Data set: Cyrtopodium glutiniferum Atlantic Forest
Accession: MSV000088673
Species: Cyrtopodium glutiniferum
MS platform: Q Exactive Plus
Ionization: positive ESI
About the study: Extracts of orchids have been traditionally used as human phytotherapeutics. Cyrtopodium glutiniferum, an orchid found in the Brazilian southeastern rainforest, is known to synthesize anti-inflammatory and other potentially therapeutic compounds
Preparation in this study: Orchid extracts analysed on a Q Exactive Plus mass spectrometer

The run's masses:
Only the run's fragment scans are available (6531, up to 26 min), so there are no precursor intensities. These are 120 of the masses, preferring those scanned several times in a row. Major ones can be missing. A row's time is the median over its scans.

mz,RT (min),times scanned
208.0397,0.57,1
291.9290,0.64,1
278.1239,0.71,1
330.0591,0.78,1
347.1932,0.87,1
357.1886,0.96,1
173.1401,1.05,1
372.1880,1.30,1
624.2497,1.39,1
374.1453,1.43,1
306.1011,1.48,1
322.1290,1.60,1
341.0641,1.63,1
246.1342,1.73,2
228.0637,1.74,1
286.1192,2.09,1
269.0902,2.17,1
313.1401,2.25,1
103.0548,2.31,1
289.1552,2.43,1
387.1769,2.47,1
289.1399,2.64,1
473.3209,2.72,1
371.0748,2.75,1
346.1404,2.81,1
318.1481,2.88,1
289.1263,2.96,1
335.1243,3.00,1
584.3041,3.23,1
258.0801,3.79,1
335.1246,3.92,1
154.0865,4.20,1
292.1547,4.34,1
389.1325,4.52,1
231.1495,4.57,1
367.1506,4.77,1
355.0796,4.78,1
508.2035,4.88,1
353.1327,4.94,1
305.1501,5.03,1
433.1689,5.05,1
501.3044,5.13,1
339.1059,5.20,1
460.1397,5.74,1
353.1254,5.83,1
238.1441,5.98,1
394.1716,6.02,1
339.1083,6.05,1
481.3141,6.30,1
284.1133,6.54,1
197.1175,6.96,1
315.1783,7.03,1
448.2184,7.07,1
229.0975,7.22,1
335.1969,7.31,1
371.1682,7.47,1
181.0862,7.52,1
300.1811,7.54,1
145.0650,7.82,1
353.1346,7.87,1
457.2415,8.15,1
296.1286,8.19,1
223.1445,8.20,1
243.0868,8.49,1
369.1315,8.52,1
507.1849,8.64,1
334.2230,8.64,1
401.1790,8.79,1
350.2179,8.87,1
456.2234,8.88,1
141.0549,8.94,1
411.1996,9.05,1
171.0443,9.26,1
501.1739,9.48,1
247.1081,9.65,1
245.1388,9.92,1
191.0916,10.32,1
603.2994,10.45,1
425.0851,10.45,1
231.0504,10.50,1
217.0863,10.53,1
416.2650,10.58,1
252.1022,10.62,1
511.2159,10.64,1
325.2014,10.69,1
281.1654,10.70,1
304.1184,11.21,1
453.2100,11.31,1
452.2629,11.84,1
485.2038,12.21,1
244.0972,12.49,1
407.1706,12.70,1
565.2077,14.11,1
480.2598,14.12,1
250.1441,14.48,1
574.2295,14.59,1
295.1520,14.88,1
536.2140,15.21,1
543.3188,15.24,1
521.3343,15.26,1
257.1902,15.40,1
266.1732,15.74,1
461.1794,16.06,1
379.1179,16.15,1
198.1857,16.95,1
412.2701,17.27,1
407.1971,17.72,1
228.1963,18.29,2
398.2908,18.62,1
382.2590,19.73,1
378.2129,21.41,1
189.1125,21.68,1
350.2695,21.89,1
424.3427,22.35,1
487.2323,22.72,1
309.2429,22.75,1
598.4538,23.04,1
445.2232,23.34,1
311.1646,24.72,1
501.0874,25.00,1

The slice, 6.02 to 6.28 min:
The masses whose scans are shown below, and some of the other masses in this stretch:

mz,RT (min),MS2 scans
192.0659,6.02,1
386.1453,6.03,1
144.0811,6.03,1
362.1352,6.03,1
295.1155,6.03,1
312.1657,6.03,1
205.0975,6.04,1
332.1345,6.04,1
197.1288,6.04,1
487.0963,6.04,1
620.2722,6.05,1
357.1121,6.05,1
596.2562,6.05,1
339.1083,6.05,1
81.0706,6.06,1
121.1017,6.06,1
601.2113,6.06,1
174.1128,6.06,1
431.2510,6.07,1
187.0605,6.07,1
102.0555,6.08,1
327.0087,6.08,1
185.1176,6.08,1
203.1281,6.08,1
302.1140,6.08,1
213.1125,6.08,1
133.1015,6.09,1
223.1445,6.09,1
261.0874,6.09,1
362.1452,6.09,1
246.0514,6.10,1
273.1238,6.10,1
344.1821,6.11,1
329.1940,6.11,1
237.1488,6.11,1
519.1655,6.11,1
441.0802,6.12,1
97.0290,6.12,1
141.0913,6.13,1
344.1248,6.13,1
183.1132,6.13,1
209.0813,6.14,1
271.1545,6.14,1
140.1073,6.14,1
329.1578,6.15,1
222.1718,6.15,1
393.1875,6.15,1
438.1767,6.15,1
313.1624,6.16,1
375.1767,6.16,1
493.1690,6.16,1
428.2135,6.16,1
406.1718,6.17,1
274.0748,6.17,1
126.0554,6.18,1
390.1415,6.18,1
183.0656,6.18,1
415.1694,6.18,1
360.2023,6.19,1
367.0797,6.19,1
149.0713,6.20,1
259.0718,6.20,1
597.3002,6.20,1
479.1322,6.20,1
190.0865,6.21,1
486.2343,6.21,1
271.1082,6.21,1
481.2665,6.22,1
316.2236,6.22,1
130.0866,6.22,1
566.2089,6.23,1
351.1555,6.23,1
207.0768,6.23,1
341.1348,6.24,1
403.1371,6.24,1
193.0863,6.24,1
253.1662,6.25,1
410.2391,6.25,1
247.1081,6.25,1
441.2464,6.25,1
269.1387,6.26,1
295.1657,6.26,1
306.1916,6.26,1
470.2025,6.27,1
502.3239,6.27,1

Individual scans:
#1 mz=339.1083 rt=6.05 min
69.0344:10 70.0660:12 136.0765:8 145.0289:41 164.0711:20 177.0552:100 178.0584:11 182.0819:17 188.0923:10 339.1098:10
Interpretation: Losses from the precursor: C6H10O5 to 177.0552. Fragments with one fitting formula: 136.0765 C8H10NO+.

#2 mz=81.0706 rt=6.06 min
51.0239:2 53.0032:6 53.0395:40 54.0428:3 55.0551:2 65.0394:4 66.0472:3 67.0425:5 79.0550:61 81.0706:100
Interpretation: Losses from the precursor: C2H4 to 53.0395. Fragments with one fitting formula: 79.0550 C6H7+.

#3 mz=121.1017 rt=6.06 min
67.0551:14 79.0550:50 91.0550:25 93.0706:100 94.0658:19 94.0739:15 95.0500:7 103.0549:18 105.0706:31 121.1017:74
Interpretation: The ion is C9H13+. May be an in-source fragment.
Peak formulas, by exact mass:
  67.0551 C5H7+ (C4H6 lost)
  79.0550 C6H7+ (C3H6 lost)
  91.0550 C7H7+ (C2H6 lost)
  93.0706 C7H9+ (C2H4 lost)
  105.0706 C8H9+ (CH4 lost)
  121.1017 C9H13+ (precursor)

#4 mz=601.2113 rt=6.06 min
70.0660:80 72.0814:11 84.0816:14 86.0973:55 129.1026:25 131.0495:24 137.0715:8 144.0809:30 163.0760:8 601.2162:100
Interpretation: Fragments with one fitting formula: 137.0715 C7H9N2O+, 131.0495 C9H7O+, 129.1026 C6H13N2O+, 86.0973 C5H12N+, 84.0816 C5H10N+, 72.0814 C4H10N+. Possible markers: 86.0973 (leucine or isoleucine immonium), 84.0816 (lysine or pipecolate immonium).

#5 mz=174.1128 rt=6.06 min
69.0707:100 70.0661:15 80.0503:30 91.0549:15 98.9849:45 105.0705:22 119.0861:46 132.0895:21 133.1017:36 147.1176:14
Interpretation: Ion C8H16NO3+, likely [M+H]+ of C8H15NO3; structure open.
Peak formulas, by exact mass:
  69.0707 C5H9+
  70.0661 C4H8N+
  80.0503 C5H6N+
  91.0549 C7H7+

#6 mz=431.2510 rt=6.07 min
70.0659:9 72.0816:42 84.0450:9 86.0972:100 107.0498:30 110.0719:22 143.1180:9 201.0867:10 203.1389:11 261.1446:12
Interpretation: Tentatively CCC(C)C(N)C(=O)NC(C)C(=O)NC(C(=O)NC(CCC(=O)O)C(=O)O)C(C)C or a related isomer (C19H34N4O7, [M+H]+).
Peak formulas, by exact mass:
  70.0659 C4H8N+
  72.0816 C4H10N+
  84.0450 C4H6NO+
  86.0972 C5H12N+
  107.0498 C7H7O+
  110.0719 C5H8N3+
  143.1180 C7H15N2O+

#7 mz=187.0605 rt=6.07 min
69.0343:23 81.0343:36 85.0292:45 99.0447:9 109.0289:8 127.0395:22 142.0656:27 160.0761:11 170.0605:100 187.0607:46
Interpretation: The ion is C8H11O5+.

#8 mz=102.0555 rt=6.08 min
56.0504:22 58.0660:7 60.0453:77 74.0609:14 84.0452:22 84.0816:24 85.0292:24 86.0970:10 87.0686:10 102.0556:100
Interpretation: The ion is C4H8NO2+.
Peak formulas, by exact mass:
  56.0504 C3H6N+ (CH2O2 lost)
  58.0660 C3H8N+ (CO2 lost)
  60.0453 C2H6NO+ (C2H2O lost)
  74.0609 C3H8NO+ (CO lost)
  84.0452 C4H6NO+ (H2O lost)
  85.0292 C4H5O2+ (NH3 lost)
  102.0556 C4H8NO2+ (precursor)

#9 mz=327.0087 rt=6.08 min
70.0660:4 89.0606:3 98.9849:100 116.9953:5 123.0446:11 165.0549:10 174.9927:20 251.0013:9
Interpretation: Tentative composition C9H19Cl3O4P+.

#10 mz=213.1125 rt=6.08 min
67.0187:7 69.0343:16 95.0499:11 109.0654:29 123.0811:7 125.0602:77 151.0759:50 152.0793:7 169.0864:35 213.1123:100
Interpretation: Ion C11H17O4+, likely [M+H]+ of C11H16O4; structure open.
Peak formulas, by exact mass:
  67.0187 C4H3O+
  69.0343 C4H5O+
  95.0499 C6H7O+
  109.0654 C7H9O+
  123.0811 C8H11O+ (C3H6O3 lost)
  125.0602 C7H9O2+ (C4H8O2 lost)
  151.0759 C9H11O2+ (C2H6O2 lost)
  169.0864 C9H13O3+ (C2H4O lost)
  213.1123 C11H17O4+ (precursor)

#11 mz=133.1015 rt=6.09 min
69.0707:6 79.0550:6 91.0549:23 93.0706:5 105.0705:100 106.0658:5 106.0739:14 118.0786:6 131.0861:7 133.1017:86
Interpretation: The ion is C10H13+.
Peak formulas, by exact mass:
  69.0707 C5H9+ (C5H4 lost)
  79.0550 C6H7+ (C4H6 lost)
  91.0549 C7H7+ (C3H6 lost)
  93.0706 C7H9+ (C3H4 lost)
  105.0705 C8H9+ (C2H4 lost)
  133.1017 C10H13+ (precursor)

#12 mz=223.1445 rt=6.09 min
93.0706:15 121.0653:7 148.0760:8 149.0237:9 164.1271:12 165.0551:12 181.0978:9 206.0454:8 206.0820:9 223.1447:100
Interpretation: Tentative composition C12H19N2O2+.
Peak formulas, by exact mass:
  93.0706 C7H9+
  121.0653 C8H9O+
  148.0760 C9H10NO+ (C3H9NO lost)
  181.0978 C9H13N2O2+ (C3H6 lost)
  223.1447 C12H19N2O2+ (precursor)

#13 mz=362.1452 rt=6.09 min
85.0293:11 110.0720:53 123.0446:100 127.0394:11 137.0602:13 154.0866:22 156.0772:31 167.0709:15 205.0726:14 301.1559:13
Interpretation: The ion is C15H24NO9+.
Peak formulas, by exact mass:
  85.0293 C4H5O2+
  123.0446 C7H7O2+
  127.0394 C6H7O3+
  137.0602 C8H9O2+
  154.0866 C8H12NO2+
  167.0709 C9H11O3+
  205.0726 C8H13O6+

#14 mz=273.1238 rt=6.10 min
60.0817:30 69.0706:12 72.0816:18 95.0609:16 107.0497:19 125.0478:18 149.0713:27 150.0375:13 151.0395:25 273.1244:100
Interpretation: Ion C15H17N2O3+, likely [M+H]+ of C15H16N2O3; structure open.
Peak formulas, by exact mass:
  60.0817 C3H10N+
  69.0706 C5H9+
  72.0816 C4H10N+
  95.0609 C5H7N2+
  107.0497 C7H7O+
  125.0478 C6H7NO2+•
  149.0713 C8H9N2O+
  151.0395 C8H7O3+
  273.1244 C15H17N2O3+ (precursor)

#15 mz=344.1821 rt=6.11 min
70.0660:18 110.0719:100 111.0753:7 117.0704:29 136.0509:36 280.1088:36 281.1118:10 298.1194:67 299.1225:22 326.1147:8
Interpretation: Tentative composition C15H26N3O6+. This spectrum alone may not be enough to confirm it.
Peak formulas, by exact mass:
  70.0660 C4H8N+
  110.0719 C5H8N3+
  117.0704 C9H9+
  136.0509 C6H6N3O+

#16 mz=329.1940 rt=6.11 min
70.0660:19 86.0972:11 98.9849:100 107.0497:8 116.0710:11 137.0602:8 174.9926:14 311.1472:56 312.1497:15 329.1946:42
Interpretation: Fragments with one fitting formula: 116.0710 C5H10NO2+, 107.0497 C7H7O+, 86.0972 C5H12N+.

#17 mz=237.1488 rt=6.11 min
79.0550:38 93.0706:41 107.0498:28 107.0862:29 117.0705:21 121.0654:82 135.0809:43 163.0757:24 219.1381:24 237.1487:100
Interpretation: The ion is C14H21O3+.
Peak formulas, by exact mass:
  79.0550 C6H7+
  93.0706 C7H9+
  107.0498 C7H7O+
  107.0862 C8H11+
  117.0705 C9H9+
  121.0654 C8H9O+
  135.0809 C9H11O+
  163.0757 C10H11O2+ (C4H10O lost)
  219.1381 C14H19O2+ (H2O lost)
  237.1487 C14H21O3+ (precursor)

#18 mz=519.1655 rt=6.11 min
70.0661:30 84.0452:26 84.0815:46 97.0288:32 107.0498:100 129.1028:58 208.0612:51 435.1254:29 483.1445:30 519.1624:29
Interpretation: Tentative composition C21H31N2O11S+.
Peak formulas, by exact mass:
  70.0661 C4H8N+
  84.0452 C4H6NO+
  84.0815 C5H10N+
  97.0288 C5H5O2+
  107.0498 C7H7O+
  129.1028 C6H13N2O+
  208.0612 C10H10NO4+
  435.1254 C20H23N2O7S+
  483.1445 C21H27N2O9S+ (2 H2O lost)
  519.1624 C21H31N2O11S+ (precursor)

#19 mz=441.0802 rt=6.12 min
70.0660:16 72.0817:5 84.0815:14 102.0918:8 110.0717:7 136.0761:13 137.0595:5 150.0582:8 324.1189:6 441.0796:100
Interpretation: Fragments with one fitting formula: 136.0761 C8H10NO+, 110.0717 C5H8N3+, 102.0918 C5H12NO+, 84.0815 C5H10N+. Possible markers: 136.0761 (tyrosine immonium), 110.0717 (histidine immonium), 84.0815 (lysine or pipecolate immonium).

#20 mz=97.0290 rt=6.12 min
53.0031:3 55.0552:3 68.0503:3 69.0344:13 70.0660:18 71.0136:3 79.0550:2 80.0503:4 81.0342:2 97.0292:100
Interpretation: Losses from the precursor: CO to 69.0344. Fragments with one fitting formula: 81.0342 C5H5O+.

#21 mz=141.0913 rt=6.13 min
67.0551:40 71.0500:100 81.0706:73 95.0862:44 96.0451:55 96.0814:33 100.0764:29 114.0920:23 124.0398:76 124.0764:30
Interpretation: The ion is C8H13O2+.
Peak formulas, by exact mass:
  67.0551 C5H7+ (C3H6O2 lost)
  71.0500 C4H7O+ (C4H6O lost)
  81.0706 C6H9+ (C2H4O2 lost)
  95.0862 C7H11+ (CH2O2 lost)

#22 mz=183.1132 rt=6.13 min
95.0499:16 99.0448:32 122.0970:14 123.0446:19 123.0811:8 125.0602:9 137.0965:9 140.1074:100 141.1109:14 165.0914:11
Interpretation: The ion is C9H15N2O2+.
Peak formulas, by exact mass:
  95.0499 C6H7O+ (C3H8N2O lost)
  99.0448 C5H7O2+ (C4H8N2 lost)
  122.0970 C8H12N+ (CH3NO2 lost)
  123.0446 C7H7O2+ (C2H8N2 lost)
  123.0811 C8H11O+ (CH4N2O lost)
  125.0602 C7H9O2+ (C2H6N2 lost)
  140.1074 C8H14NO+ (HNCO lost)

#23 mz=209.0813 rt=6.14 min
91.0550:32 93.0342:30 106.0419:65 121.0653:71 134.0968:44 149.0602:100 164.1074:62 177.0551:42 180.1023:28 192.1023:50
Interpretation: The ion is C11H13O4+. May be an in-source fragment.
Peak formulas, by exact mass:
  91.0550 C7H7+
  93.0342 C6H5O+
  106.0419 C7H6O+•
  121.0653 C8H9O+ (C3H4O3 lost)
  149.0602 C9H9O2+ (C2H4O2 lost)
  177.0551 C10H9O3+ (CH4O lost)

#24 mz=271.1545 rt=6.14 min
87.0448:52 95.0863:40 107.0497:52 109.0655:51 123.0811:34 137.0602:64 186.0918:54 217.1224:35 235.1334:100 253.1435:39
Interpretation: Losses from the precursor: 2 H2O to 235.1334, 3 H2O to 217.1224. Fragments with one fitting formula: 123.0811 C8H11O+, 109.0655 C7H9O+, 107.0497 C7H7O+, 95.0863 C7H11+, 87.0448 C4H7O2+.

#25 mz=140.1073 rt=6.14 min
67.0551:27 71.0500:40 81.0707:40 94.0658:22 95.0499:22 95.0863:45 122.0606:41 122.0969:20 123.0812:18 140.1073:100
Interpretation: The ion is C8H14NO+.
Peak formulas, by exact mass:
  67.0551 C5H7+ (C3H7NO lost)
  71.0500 C4H7O+ (C4H7N lost)
  81.0707 C6H9+ (C2H5NO lost)
  94.0658 C6H8N+ (C2H6O lost)
  95.0499 C6H7O+ (C2H7N lost)
  95.0863 C7H11+ (CH3NO lost)
  122.0969 C8H12N+ (H2O lost)
  123.0812 C8H11O+ (NH3 lost)
  140.1073 C8H14NO+ (precursor)

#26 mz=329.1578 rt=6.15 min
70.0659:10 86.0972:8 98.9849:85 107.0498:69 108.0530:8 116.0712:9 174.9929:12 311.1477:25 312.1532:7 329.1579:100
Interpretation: Losses from the precursor: H2O to 311.1477. Fragments with one fitting formula: 116.0712 C5H10NO2+, 107.0498 C7H7O+, 86.0972 C5H12N+, 70.0659 C4H8N+.

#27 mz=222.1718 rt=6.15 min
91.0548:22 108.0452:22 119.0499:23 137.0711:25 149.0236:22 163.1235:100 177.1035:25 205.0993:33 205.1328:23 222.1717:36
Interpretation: Tentative composition C11H20N5+. This spectrum alone may not be enough to confirm it.

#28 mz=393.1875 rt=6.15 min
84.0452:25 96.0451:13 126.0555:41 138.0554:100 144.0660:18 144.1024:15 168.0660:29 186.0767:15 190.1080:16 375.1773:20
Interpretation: Ion C16H29N2O9+, likely [M+H]+ of C16H28N2O9; structure open.
Peak formulas, by exact mass:
  84.0452 C4H6NO+
  96.0451 C5H6NO+
  126.0555 C6H8NO2+
  138.0554 C7H8NO2+
  144.0660 C6H10NO3+
  144.1024 C7H14NO2+
  168.0660 C8H10NO3+
  186.0767 C8H12NO4+
  190.1080 C8H16NO4+
  375.1773 C16H27N2O8+ (H2O lost)
Candidates for C16H28N2O9 [M+H]+, with the chance of each:
  CC(=O)NC1C(O)OC(CO)C(O)C1OC(C)C(=O)NC(C(=O)O)C(C)C (in silico), p=10%
  CC(=O)NC(C=O)C(OC(C)C(=O)NC(C(=O)O)C(C)C)C(O)C(O)CO (in silico), p=3%
  other, p=87%

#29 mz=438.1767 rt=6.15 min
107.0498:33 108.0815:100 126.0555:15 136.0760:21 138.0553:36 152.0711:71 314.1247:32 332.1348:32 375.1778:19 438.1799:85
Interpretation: Tentative composition C21H28NO9+. A better scan would help confirm this.
Peak formulas, by exact mass:
  107.0498 C7H7O+
  108.0815 C7H10N+
  126.0555 C6H8NO2+
  136.0760 C8H10NO+
  138.0553 C7H8NO2+
  152.0711 C8H10NO2+
  314.1247 C14H20NO7+
  332.1348 C14H22NO8+
  438.1799 C21H28NO9+ (precursor)

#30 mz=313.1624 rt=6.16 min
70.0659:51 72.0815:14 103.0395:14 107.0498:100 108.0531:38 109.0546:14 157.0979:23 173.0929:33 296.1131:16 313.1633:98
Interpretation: Fragments with one fitting formula: 157.0979 C7H13N2O2+, 107.0498 C7H7O+, 103.0395 C4H7O3+, 72.0815 C4H10N+, 70.0659 C4H8N+. Possible markers: 70.0659 (proline immonium). Tentative formulas, best first: C12H21N6O4+ 0.26.

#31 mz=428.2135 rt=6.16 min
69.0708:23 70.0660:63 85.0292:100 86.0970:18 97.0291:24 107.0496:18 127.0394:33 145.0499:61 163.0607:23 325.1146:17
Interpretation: The ion is C17H34NO11+.
Peak formulas, by exact mass:
  69.0708 C5H9+
  85.0292 C4H5O2+
  97.0291 C5H5O2+
  107.0496 C7H7O+
  127.0394 C6H7O3+
  145.0499 C6H9O4+
  163.0607 C6H11O5+
  325.1146 C12H21O10+

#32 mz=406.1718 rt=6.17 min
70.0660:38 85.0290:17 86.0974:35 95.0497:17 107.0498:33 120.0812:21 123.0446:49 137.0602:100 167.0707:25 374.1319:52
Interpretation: Tentative composition C17H28NO10+.
Peak formulas, by exact mass:
  85.0290 C4H5O2+
  95.0497 C6H7O+
  107.0498 C7H7O+
  123.0446 C7H7O2+
  137.0602 C8H9O2+
  167.0707 C9H11O3+

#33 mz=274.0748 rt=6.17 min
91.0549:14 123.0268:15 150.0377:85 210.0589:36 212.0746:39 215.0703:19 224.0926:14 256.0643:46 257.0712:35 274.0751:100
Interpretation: Losses from the precursor: H2O to 256.0643, CH2O2 + H2O to 210.0589. Tentative formulas, best first: C11H16NO5S+ 0.86. The first would be C11H15NO5S as [M+H]+. Under C11H16NO5S+: fragment formulas: 256.0643 C11H14NO4S+, 224.0926 C11H14NO4+, 212.0746 C10H14NO2S+, 210.0589 C10H12NO2S+, 150.0377 C8H8NS+, 123.0268 C7H7S+, 91.0549 C7H7+.

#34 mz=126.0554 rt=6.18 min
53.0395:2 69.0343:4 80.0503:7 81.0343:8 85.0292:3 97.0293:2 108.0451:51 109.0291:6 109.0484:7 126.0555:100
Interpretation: The ion is C6H8NO2+.
Peak formulas, by exact mass:
  53.0395 C4H5+ (C2H3NO2 lost)
  69.0343 C4H5O+ (C2H3NO lost)
  80.0503 C5H6N+ (CH2O2 lost)
  81.0343 C5H5O+ (CH3NO lost)
  85.0292 C4H5O2+ (C2H3N lost)
  97.0293 C5H5O2+ (CH3N lost)
  108.0451 C6H6NO+ (H2O lost)
  109.0291 C6H5O2+ (NH3 lost)
  126.0555 C6H8NO2+ (precursor)

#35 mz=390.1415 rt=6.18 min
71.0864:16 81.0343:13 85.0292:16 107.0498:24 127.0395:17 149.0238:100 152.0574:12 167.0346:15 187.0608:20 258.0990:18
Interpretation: Tentatively O=c1[nH]c(NCc2ccc(O)cc2)nc2c1ncn2C1OC(CO)C(O)C1O or a related isomer (C17H19N5O6, [M+H]+).
Peak formulas, by exact mass:
  71.0864 C5H11+
  81.0343 C5H5O+
  85.0292 C4H5O2+
  107.0498 C7H7O+
  127.0395 C6H7O3+
  149.0238 C8H5O3+
  152.0574 C5H6N5O+
  167.0346 C8H7O4+
  187.0608 C8H11O5+
Candidates for C17H19N5O6 [M+H]+, with the chance of each:
  O=c1[nH]c(NCc2ccc(O)cc2)nc2c1ncn2C1OC(CO)C(O)C1O, p=29%
  other, p=71%

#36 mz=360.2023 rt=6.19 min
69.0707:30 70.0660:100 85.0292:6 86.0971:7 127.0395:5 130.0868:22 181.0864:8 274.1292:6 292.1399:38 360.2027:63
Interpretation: Ion C17H30NO7+, likely [M+H]+ of C17H29NO7; structure open.
Peak formulas, by exact mass:
  69.0707 C5H9+
  70.0660 C4H8N+
  85.0292 C4H5O2+
  86.0971 C5H12N+
  127.0395 C6H7O3+
  130.0868 C6H12NO2+
  181.0864 C10H13O3+
  274.1292 C12H20NO6+ (C5H10O lost)
  292.1399 C12H22NO7+ (C5H8 lost)
  360.2027 C17H30NO7+ (precursor)

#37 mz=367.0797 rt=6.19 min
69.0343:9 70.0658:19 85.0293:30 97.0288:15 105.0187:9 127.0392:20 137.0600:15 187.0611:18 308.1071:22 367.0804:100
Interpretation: Fragments with one fitting formula: 127.0392 C6H7O3+, 105.0187 C3H5O4+, 97.0288 C5H5O2+, 70.0658 C4H8N+, 69.0343 C4H5O+. Possible markers: 70.0658 (proline immonium).

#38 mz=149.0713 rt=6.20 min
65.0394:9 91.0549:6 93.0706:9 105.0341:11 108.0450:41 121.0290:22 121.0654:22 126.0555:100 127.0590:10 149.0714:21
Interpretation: Tentative composition C8H9N2O+.

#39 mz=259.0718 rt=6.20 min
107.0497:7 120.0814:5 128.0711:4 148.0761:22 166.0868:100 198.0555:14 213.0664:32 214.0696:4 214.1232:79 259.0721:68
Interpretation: Losses from the precursor: CH2O2 to 213.0664. Fragments with one fitting formula: 148.0761 C9H10NO+, 107.0497 C7H7O+.

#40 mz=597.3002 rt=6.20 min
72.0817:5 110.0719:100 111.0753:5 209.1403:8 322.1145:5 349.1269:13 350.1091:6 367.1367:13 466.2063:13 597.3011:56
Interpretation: Fragments with one fitting formula: 110.0719 C5H8N3+. Possible markers: 110.0719 (histidine immonium). Tentative formulas, best first: C24H45N4O13+ 0.16.

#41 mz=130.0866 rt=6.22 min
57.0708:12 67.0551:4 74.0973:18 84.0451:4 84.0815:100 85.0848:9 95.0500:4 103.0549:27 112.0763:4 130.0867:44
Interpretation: Ion C6H12NO2+, likely [M+H]+ of C6H11NO2; structure open.
Peak formulas, by exact mass:
  57.0708 C4H9+ (C2H3NO2 lost)
  67.0551 C5H7+ (CH5NO2 lost)
  74.0973 C4H12N+ (C2O2 lost)
  84.0815 C5H10N+ (CH2O2 lost)
  130.0867 C6H12NO2+ (precursor)

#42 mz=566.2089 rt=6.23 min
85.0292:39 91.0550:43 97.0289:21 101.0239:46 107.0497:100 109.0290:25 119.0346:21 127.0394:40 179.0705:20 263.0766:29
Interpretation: Ion C23H36NO15+, likely [M+NH4]+ of C23H32O15; structure open.
Peak formulas, by exact mass:
  85.0292 C4H5O2+
  91.0550 C7H7+
  97.0289 C5H5O2+
  101.0239 C4H5O3+
  107.0497 C7H7O+
  109.0290 C6H5O2+
  119.0346 C4H7O4+
  127.0394 C6H7O3+
  179.0705 C10H11O3+
  263.0766 C10H15O8+

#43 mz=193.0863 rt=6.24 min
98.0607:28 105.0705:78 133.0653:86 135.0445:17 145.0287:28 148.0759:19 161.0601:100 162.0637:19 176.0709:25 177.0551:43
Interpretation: The ion is C11H13O3+.
Peak formulas, by exact mass:
  105.0705 C8H9+ (C3H4O3 lost)
  133.0653 C9H9O+ (C2H4O2 lost)
  135.0445 C8H7O2+ (C3H6O lost)
  145.0287 C9H5O2+
  161.0601 C10H9O2+ (CH4O lost)
  177.0551 C10H9O3+ (CH4 lost)

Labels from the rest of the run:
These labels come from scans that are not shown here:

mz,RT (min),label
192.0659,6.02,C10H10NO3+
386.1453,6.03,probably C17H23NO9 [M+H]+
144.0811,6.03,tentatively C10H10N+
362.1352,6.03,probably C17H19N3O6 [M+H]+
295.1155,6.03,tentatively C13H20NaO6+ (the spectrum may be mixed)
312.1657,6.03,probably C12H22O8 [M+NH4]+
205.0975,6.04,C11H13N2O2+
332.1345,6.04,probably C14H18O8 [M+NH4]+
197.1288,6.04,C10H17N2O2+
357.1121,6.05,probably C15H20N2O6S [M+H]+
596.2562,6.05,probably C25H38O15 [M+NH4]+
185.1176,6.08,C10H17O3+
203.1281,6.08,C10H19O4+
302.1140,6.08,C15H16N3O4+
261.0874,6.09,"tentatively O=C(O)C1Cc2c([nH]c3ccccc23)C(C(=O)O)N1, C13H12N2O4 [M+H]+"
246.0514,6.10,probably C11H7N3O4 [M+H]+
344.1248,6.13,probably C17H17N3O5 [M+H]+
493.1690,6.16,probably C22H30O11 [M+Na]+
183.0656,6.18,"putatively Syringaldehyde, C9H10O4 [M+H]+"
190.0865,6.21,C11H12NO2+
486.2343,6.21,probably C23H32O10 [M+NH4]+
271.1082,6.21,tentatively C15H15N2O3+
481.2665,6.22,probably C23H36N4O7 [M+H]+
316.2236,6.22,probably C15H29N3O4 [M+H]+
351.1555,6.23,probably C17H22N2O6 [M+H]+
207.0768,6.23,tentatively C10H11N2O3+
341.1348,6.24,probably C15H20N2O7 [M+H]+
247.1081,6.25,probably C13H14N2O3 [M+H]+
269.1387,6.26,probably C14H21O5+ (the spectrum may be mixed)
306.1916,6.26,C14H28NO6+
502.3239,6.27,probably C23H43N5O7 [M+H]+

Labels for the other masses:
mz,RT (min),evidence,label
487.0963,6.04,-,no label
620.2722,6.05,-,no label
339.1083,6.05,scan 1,no label
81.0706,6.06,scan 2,no label
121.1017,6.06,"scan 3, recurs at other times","C9H13+ (perhaps background, or a peak's tail)"
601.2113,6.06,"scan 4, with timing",probably [M+Na]+ of the molecule that gives 596.2562 (C25H38O15)
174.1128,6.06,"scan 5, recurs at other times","probably C8H15NO3 [M+H]+ (perhaps background, or a peak's tail)"
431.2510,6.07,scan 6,"tentatively CCC(C)C(N)C(=O)NC(C)C(=O)NC(C(=O)NC(CCC(=O)O)C(=O)O)C(C)C or an isomer, C19H34N4O7 [M+H]+"
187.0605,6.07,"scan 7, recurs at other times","probably C8H11O5+ (perhaps background, or a peak's tail)"
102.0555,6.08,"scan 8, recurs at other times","C4H8NO2+ (perhaps background, or a peak's tail)"
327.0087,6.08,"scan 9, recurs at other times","tentatively C9H19Cl3O4P+ (perhaps background, or a peak's tail)"
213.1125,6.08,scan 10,probably C11H16O4 [M+H]+
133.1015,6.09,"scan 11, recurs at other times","C10H13+ (perhaps background, or a peak's tail)"
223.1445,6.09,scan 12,tentatively C12H19N2O2+
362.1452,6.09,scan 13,C15H24NO9+
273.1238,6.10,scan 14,probably C15H16N2O3 [M+H]+
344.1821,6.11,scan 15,tentatively C15H26N3O6+
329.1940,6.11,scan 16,no label
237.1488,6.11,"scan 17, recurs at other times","C14H21O3+ (perhaps background, or a peak's tail)"
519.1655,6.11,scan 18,tentatively C21H31N2O11S+
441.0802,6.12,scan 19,no label
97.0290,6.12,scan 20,no label
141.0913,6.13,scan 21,C8H13O2+
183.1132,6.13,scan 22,C9H15N2O2+
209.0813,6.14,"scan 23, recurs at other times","C11H13O4+ (perhaps background, or a peak's tail)"
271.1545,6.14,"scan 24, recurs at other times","no label (perhaps background, or a peak's tail)"
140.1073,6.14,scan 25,C8H14NO+
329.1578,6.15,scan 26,no label
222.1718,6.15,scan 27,tentatively C11H20N5+
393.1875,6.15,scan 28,probably C16H28N2O9 [M+H]+
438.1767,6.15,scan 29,tentatively C21H28NO9+
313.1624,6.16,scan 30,no label
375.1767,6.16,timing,probably [M+H-H2O]+ of the molecule that gives 393.1875 (C16H28N2O9)
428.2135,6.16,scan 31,C17H34NO11+
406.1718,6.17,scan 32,tentatively C17H28NO10+
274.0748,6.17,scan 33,no label
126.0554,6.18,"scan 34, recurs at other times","C6H8NO2+ (perhaps background, or a peak's tail)"
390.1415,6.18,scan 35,"tentatively O=c1[nH]c(NCc2ccc(O)cc2)nc2c1ncn2C1OC(CO)C(O)C1O or an isomer, C17H19N5O6 [M+H]+"
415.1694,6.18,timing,probably [M+Na]+ of the molecule that gives 393.1875 (C16H28N2O9)
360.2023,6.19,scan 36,probably C17H29NO7 [M+H]+
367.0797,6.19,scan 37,no label
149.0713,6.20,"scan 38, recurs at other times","tentatively C8H9N2O+ (perhaps background, or a peak's tail)"
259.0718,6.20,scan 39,no label
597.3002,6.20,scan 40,no label
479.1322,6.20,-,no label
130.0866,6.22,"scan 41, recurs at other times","probably C6H11NO2 [M+H]+ (perhaps background, or a peak's tail)"
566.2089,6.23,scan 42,probably C23H32O15 [M+NH4]+
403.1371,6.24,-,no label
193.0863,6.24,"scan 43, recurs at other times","C11H13O3+ (perhaps background, or a peak's tail)"
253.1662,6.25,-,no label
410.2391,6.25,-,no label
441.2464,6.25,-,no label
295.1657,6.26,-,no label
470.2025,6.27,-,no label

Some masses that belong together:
- At 6.05 min, 2 masses probably come from one molecule, C25H38O15: 596.2562 [M+NH4]+ and 601.2113 [M+Na]+.
- At 6.15 min, 3 masses probably come from one molecule, C16H28N2O9: 393.1875 [M+H]+, 415.1694 [M+Na]+ and 375.1767 [M+H-H2O]+.